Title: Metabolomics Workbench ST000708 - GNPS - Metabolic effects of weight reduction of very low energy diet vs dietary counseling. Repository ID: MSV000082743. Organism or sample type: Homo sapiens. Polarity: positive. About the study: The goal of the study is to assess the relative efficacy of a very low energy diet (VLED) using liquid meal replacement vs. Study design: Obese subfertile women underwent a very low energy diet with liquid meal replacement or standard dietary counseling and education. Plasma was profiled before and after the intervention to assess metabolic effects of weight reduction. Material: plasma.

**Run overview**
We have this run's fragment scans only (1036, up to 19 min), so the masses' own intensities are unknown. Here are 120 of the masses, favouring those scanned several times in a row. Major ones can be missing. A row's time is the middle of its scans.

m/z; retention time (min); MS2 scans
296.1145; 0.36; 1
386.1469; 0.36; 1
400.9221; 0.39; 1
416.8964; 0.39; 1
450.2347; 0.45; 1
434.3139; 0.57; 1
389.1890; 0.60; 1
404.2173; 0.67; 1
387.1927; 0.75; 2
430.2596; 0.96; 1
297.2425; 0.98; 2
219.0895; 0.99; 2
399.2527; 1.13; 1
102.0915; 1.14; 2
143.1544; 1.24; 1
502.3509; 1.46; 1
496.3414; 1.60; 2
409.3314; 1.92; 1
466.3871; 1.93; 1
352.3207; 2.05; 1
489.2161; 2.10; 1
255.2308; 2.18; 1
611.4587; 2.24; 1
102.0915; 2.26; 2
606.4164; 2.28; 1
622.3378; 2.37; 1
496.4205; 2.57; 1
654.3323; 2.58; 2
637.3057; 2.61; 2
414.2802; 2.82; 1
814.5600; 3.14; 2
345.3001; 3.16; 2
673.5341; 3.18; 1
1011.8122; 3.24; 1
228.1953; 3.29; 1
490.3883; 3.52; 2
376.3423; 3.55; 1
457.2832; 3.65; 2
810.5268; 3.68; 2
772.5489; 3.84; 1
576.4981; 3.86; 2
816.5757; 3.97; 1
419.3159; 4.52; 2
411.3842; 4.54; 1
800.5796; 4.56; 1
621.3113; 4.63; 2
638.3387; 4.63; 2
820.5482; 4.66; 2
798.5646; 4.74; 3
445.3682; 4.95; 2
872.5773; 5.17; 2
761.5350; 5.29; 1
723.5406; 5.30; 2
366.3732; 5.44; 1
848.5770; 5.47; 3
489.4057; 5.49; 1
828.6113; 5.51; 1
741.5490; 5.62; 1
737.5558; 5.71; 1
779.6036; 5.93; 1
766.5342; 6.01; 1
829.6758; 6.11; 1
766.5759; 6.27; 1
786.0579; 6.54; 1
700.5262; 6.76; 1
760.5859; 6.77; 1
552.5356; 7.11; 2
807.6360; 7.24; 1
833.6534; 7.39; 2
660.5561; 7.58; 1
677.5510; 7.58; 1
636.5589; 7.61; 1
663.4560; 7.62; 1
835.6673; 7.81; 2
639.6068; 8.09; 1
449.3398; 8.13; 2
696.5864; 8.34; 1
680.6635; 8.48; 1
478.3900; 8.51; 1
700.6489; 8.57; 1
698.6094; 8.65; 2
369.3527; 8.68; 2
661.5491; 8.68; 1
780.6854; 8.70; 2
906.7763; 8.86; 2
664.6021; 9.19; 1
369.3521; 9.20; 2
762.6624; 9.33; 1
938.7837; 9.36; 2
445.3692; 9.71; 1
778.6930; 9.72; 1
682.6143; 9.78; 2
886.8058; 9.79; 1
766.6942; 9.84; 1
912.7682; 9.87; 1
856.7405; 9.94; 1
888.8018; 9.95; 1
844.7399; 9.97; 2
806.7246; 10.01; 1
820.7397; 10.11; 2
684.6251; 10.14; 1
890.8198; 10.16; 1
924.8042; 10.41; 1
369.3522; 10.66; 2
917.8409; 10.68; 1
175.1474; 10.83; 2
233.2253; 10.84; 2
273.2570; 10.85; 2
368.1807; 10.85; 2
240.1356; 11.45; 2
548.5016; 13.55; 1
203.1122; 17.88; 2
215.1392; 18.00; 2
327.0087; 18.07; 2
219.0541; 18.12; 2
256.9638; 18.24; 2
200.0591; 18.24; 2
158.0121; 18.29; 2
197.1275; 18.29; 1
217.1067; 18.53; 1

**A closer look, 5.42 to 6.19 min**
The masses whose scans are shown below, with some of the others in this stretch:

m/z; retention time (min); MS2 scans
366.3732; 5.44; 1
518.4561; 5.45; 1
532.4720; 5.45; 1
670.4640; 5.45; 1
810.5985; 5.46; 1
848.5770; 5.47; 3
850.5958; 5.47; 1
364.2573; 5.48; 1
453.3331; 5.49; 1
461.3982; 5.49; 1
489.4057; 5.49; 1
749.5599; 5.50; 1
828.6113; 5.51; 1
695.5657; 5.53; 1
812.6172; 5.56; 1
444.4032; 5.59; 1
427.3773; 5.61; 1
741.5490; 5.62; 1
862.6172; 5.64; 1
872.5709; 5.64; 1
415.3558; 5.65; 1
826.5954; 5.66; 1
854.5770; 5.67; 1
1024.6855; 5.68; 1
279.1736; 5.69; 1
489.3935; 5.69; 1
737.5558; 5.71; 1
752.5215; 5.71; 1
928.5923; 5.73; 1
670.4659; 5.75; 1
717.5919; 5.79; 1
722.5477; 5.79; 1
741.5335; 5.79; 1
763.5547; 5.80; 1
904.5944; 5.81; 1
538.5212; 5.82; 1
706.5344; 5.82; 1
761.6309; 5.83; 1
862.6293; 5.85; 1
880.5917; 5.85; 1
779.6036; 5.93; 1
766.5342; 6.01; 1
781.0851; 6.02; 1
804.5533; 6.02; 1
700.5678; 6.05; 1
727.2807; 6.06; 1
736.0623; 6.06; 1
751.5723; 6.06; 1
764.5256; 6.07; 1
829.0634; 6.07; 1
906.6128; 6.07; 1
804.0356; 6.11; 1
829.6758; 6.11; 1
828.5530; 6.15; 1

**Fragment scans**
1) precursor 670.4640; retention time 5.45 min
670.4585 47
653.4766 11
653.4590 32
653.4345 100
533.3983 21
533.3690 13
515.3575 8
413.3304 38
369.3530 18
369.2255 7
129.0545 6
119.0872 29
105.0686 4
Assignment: Ion formula probably C40H64NO7+. This scan alone may not settle the call.

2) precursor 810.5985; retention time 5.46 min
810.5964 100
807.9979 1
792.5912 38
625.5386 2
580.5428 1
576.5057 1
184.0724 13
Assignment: Ion formula probably C46H85NO8P+. (p = 0.66). Class: Glycerophospholipids.
Annotated peaks:
m/z 810.5964 precursor
m/z 792.5912 C46H83NO7P+ (loss of H2O)
m/z 184.0724 C5H15NO4P+

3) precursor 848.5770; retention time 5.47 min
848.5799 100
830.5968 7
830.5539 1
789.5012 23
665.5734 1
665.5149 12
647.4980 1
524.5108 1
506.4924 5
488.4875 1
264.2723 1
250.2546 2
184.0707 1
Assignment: Likely the lipid PC 38:4;O (C46H84NO9P, [M+Na]+). (p = 0.87).
Annotated peaks:
m/z 848.5799 precursor
m/z 789.5012 C43H75NaO9P+ (loss of C3H9N)

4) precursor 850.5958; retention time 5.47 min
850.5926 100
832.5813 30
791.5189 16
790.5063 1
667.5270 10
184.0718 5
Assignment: Likely the lipid PC 40:6;O (C48H84NO9P, [M+H]+). (p = 0.81).
Annotated peaks:
m/z 850.5926 precursor
m/z 832.5813 C48H83NO8P+ (loss of H2O)
m/z 791.5189 C45H76O9P+ (loss of C3H9N)

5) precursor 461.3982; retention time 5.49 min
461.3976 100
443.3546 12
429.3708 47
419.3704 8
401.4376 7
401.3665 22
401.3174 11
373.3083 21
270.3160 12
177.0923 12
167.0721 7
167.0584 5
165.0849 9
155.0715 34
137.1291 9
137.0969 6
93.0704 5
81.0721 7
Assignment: Ion formula probably C30H53O3+. This scan alone may not settle the call.

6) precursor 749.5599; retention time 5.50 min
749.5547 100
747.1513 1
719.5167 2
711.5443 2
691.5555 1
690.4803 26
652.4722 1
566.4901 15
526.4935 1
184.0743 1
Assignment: Ion C41H79N2NaO6P+, likely [M+Na]+ of C41H79N2O6P; structure open. (p = 0.99). Class: Sphingolipids.
Annotated peaks:
m/z 749.5547 precursor
m/z 690.4803 C38H70NNaO6P+ (loss of C3H9N)

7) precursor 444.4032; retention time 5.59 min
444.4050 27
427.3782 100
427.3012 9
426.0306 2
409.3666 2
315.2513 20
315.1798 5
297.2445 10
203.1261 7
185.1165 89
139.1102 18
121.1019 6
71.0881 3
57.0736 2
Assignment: Ion C26H54NO4+, likely [M+NH4]+ of C26H50O4; structure open. (p = 1.00). Class: Fatty Acyls.
Annotated peaks:
m/z 444.4050 precursor
m/z 427.3782 C26H51O4+ (loss of NH3)
m/z 315.2513 C18H35O4+
m/z 185.1165 C10H17O3+
m/z 121.1019 C9H13+

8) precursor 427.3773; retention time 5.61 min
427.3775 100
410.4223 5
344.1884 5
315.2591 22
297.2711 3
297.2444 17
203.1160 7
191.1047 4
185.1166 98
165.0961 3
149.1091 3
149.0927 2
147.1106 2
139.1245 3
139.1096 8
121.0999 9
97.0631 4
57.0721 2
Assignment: Comes out with scan 7, and the two masses fit one molecule, C26H50O4, as [M+NH4]+ there and [M+H]+ here. So this ion is probably C26H51O4+.
Annotated peaks:
m/z 427.3775 precursor
m/z 185.1166 C10H17O3+
Candidates for C26H50O4 [M+H]+, with the chance of each:
0.26 bis (2ethylhexyl) sebacate, CCCCC(CC)COC(=O)CCCCCCCCC(=O)OCC(CC)CCCC
0.13 Dioctyl sebacate, CCCCCCCCOC(=O)CCCCCCCCC(=O)OCCCCCCCC
0.05 bis(2-ethylhexyl) 2-ethyloctanedioate, CCCCC(CC)COC(=O)CCCCCC(CC)C(=O)OCC(CC)CCCC
0.56 something else

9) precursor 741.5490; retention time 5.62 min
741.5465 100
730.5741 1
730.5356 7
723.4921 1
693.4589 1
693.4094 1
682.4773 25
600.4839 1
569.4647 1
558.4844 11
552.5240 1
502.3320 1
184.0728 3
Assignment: Ion C39H79N2NaO7P+, likely [M+Na]+ of C39H79N2O7P; structure open. (p = 0.94). Class: Sphingolipids.
Annotated peaks:
m/z 741.5465 precursor
m/z 682.4773 C36H70NNaO7P+ (loss of C3H9N)

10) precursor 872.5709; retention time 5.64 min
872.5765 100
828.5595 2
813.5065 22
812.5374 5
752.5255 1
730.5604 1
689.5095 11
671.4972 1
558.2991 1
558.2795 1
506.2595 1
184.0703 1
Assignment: Likely the lipid PC 40:6;O (C48H84NO9P, [M+Na]+). (p = 0.81).
Annotated peaks:
m/z 872.5765 precursor
m/z 813.5065 C45H75NaO9P+ (loss of C3H9N)
m/z 812.5374 C46H78NaO8P+•

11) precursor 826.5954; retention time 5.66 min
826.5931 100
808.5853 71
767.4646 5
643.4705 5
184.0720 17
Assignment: Likely the lipid PC 38:4;O (C46H84NO9P, [M+H]+). This ion alone may not settle the call. (p = 0.73).
Annotated peaks:
m/z 826.5931 precursor
m/z 808.5853 C46H83NO8P+ (loss of H2O)
m/z 643.4705 C36H68O7P+
m/z 184.0720 C5H15NO4P+

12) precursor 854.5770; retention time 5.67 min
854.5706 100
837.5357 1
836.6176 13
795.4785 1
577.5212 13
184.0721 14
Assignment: Ion formula probably C43H85NO13P+. (p = 0.59).
Annotated peaks:
m/z 854.5706 precursor
m/z 184.0721 C5H15NO4P+

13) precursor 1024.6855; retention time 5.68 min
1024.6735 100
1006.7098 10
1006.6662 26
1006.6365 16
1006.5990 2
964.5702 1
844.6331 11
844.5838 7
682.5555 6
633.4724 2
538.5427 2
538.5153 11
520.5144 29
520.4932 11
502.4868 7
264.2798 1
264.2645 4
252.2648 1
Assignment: Ion formula C52H98NO18+; adduct and structure open. This scan alone may not settle the call.

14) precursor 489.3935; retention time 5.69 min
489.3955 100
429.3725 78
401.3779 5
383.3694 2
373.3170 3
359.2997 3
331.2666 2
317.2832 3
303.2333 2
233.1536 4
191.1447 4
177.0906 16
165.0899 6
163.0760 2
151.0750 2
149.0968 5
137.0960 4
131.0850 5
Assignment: Ion formula C31H53O4+; adduct and structure open. (p = 0.98).
Annotated peaks:
m/z 489.3955 precursor
m/z 429.3725 C29H49O2+ (loss of C2H4O2)
m/z 401.3779 C28H49O+ (loss of C3H4O3)
m/z 233.1536 C15H21O2+
m/z 177.0906 C11H13O2+
m/z 165.0899 C10H13O2+
m/z 149.0968 C10H13O+
m/z 137.0960 C9H13O+
m/z 131.0850 C10H11+

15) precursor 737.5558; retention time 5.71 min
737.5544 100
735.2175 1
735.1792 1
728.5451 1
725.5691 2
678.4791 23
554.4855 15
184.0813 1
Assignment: Ion C40H79N2NaO6P+, likely [M+Na]+ of C40H79N2O6P; structure open. (p = 0.99).
Annotated peaks:
m/z 737.5544 precursor
m/z 678.4791 C37H70NNaO6P+ (loss of C3H9N)

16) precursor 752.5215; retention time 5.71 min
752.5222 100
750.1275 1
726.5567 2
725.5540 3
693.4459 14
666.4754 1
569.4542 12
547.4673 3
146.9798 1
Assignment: Ion C40H76NNaO8P+, likely [M+Na]+ of C40H76NO8P; structure open. (p = 0.97). Class: Glycerophospholipids.
Annotated peaks:
m/z 752.5222 precursor
m/z 693.4459 C37H67NaO8P+ (loss of C3H9N)
m/z 547.4673 C33H64NaO4+

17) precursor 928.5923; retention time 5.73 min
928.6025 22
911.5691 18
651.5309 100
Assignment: A weak lead: PI 40:6, C49H83O13P, [M+NH4]+. (p = 0.58).
Annotated peaks:
m/z 911.5691 C49H84O13P+ (loss of NH3)

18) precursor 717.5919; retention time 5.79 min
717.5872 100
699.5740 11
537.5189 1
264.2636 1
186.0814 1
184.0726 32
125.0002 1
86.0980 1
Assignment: Lipid: SM 35:1;O2 (C40H81N2O6P, [M+H]+).
Annotated peaks:
m/z 717.5872 precursor
m/z 184.0726 C5H15NO4P+

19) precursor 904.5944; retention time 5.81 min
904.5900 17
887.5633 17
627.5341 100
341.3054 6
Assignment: Ion C47H87NO13P+, likely [M+NH4]+ of C47H83O13P; structure open. (p = 0.99). Class: Glycerophospholipids.
Annotated peaks:
m/z 904.5900 precursor
m/z 887.5633 C47H84O13P+ (loss of NH3)
m/z 627.5341 C41H71O4+
m/z 341.3054 C21H41O3+

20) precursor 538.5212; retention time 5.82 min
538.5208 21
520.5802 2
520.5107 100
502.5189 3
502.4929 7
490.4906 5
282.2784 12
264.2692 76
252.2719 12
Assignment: ceramide; Cer 18:1;O2/16:0; C34H67NO3; [M+H]+.
Annotated peaks:
m/z 538.5208 precursor
m/z 520.5107 C34H66NO2+ (loss of H2O)
m/z 282.2784 C18H36NO+
m/z 264.2692 C18H34N+

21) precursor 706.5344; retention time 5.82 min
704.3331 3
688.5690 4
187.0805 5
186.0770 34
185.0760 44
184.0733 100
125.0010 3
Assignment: A weak lead: PC 30:0, C38H76NO8P, [M+H]+. This scan alone may not settle the call. (p = 0.68).
Annotated peaks:
m/z 186.0770 C8H12NO4+
m/z 184.0733 C5H15NO4P+

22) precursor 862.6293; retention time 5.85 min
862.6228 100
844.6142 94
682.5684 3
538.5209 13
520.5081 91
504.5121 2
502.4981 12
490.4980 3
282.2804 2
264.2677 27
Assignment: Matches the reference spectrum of Hex2Cer 18:1;O2/16:0: C46H87NO13, ion [M+H]+. Class: dihexosylceramide.
Annotated peaks:
m/z 862.6228 precursor
m/z 844.6142 C46H86NO12+ (loss of H2O)
m/z 538.5209 C34H68NO3+
m/z 520.5081 C34H66NO2+
m/z 504.5121 C34H66NO+
m/z 282.2804 C18H36NO+
m/z 264.2677 C18H34N+

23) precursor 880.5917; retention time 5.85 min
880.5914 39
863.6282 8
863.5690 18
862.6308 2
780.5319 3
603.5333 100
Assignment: phosphatidylinositol; PI 36:2; C45H83O13P; [M+NH4]+. Sum composition; the individual chains are not resolved.
Annotated peaks:
m/z 880.5914 precursor
m/z 863.5690 C45H84O13P+ (loss of NH3)
m/z 603.5333 C39H71O4+

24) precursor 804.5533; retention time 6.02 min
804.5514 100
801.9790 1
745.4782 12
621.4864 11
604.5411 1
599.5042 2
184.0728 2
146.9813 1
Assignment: Ion C44H80NNaO8P+, likely [M+Na]+ of C44H80NO8P; structure open. (p = 0.91). Class: Glycerophospholipids.
Annotated peaks:
m/z 804.5514 precursor
m/z 745.4782 C41H71NaO8P+ (loss of C3H9N)
m/z 146.9813 C2H5NaO4P+

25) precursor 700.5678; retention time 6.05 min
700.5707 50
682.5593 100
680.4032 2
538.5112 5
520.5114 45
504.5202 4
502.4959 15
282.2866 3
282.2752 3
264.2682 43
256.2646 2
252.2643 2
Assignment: Level 3: C40H77NO8 | [M+H]+ | HexCer 18:1;O2/16:0 or isomer. Double-bond positions are not determined. (hexosylceramide).
Annotated peaks:
m/z 700.5707 precursor
m/z 682.5593 C40H76NO7+ (loss of H2O)
m/z 520.5114 C34H66NO2+
m/z 502.4959 C34H64NO+
m/z 264.2682 C18H34N+
m/z 256.2646 C16H34NO+

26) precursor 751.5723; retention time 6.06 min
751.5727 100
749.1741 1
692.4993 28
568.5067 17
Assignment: [M+Na]+ of SM 36:2;O2, C41H81N2O6P. (p = 0.96).
Annotated peaks:
m/z 751.5727 precursor
m/z 692.4993 C38H72NNaO6P+ (loss of C3H9N)

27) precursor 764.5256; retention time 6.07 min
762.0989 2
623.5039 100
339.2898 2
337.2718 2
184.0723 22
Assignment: Ion formula C43H75NO8P+; adduct and structure open. (p = 0.99). Class: Glycerophospholipids.
Annotated peaks:
m/z 623.5039 C41H67O4+
m/z 184.0723 C5H15NO4P+

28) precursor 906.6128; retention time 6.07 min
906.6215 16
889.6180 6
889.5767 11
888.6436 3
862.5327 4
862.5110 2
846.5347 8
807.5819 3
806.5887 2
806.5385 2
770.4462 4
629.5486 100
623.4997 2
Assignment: Ion C47H89NO13P+, likely [M+NH4]+ of C47H85O13P; structure open. (p = 0.96). Class: Glycerophospholipids.
Annotated peaks:
m/z 889.5767 C47H86O13P+ (loss of NH3)
m/z 629.5486 C41H73O4+

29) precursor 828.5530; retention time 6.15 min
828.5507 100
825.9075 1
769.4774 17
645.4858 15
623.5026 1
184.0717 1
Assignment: Ion C46H80NNaO8P+, likely [M+Na]+ of C46H80NO8P; structure open. (p = 0.92). Class: Glycerophospholipids.
Annotated peaks:
m/z 828.5507 precursor
m/z 769.4774 C43H71NaO8P+ (loss of C3H9N)

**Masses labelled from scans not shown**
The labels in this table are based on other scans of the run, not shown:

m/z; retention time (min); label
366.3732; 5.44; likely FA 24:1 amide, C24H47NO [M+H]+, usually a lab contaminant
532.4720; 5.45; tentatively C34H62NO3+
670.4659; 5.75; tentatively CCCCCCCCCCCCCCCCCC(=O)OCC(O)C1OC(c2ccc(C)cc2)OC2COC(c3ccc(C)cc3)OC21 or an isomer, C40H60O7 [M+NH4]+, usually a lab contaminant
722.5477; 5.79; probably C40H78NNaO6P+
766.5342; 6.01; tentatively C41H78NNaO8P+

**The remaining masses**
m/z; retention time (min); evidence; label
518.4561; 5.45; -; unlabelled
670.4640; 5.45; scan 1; tentatively C40H64NO7+
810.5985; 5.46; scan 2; tentatively C46H85NO8P+
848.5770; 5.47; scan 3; likely PC 38:4;O, C46H84NO9P [M+Na]+
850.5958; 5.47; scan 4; likely PC 40:6;O, C48H84NO9P [M+H]+
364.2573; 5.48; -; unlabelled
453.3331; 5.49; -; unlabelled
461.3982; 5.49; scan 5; tentatively C30H53O3+
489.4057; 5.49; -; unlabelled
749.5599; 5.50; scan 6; probably C41H79N2O6P [M+Na]+
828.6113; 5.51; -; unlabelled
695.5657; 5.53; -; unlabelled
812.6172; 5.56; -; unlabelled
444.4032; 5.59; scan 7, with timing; probably [M+NH4]+ of the molecule that gives 427.3773 (C26H50O4)
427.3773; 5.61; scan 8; probably C26H50O4 [M+H]+
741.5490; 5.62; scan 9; probably C39H79N2O7P [M+Na]+
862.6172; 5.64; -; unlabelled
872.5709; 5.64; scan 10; likely PC 40:6;O, C48H84NO9P [M+Na]+
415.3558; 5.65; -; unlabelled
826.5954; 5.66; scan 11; likely PC 38:4;O, C46H84NO9P [M+H]+
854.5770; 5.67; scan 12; tentatively C43H85NO13P+
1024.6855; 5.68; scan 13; probably C52H98NO18+
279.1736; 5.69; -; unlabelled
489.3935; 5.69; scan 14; C31H53O4+
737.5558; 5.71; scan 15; probably C40H79N2O6P [M+Na]+
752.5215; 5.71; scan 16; probably C40H76NO8P [M+Na]+
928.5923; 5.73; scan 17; tentatively PI 40:6, C49H83O13P [M+NH4]+
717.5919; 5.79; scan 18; SM 35:1;O2, C40H81N2O6P [M+H]+
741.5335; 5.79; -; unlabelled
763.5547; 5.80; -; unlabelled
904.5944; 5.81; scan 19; probably C47H83O13P [M+NH4]+
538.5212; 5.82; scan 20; Cer 18:1;O2/16:0, C34H67NO3 [M+H]+
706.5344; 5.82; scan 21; tentatively PC 30:0, C38H76NO8P [M+H]+
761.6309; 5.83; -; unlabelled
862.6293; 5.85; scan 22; putatively Hex2Cer 18:1;O2/16:0, C46H87NO13 [M+H]+
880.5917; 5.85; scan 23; PI 36:2, C45H83O13P [M+NH4]+
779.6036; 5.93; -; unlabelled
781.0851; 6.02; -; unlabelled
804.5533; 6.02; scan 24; probably C44H80NO8P [M+Na]+
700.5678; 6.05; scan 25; tentatively HexCer 18:1;O2/16:0 or an isomer, C40H77NO8 [M+H]+
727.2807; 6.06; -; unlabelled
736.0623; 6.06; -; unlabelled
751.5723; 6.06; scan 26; SM 36:2;O2, C41H81N2O6P [M+Na]+
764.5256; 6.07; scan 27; C43H75NO8P+
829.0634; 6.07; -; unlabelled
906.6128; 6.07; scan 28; probably C47H85O13P [M+NH4]+
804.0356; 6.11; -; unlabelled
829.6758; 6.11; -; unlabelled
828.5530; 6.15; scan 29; probably C46H80NO8P [M+Na]+

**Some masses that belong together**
- At 5.61 min, 2 masses probably come from one molecule, C26H50O4: 427.3773 [M+H]+ and 444.4032 [M+NH4]+.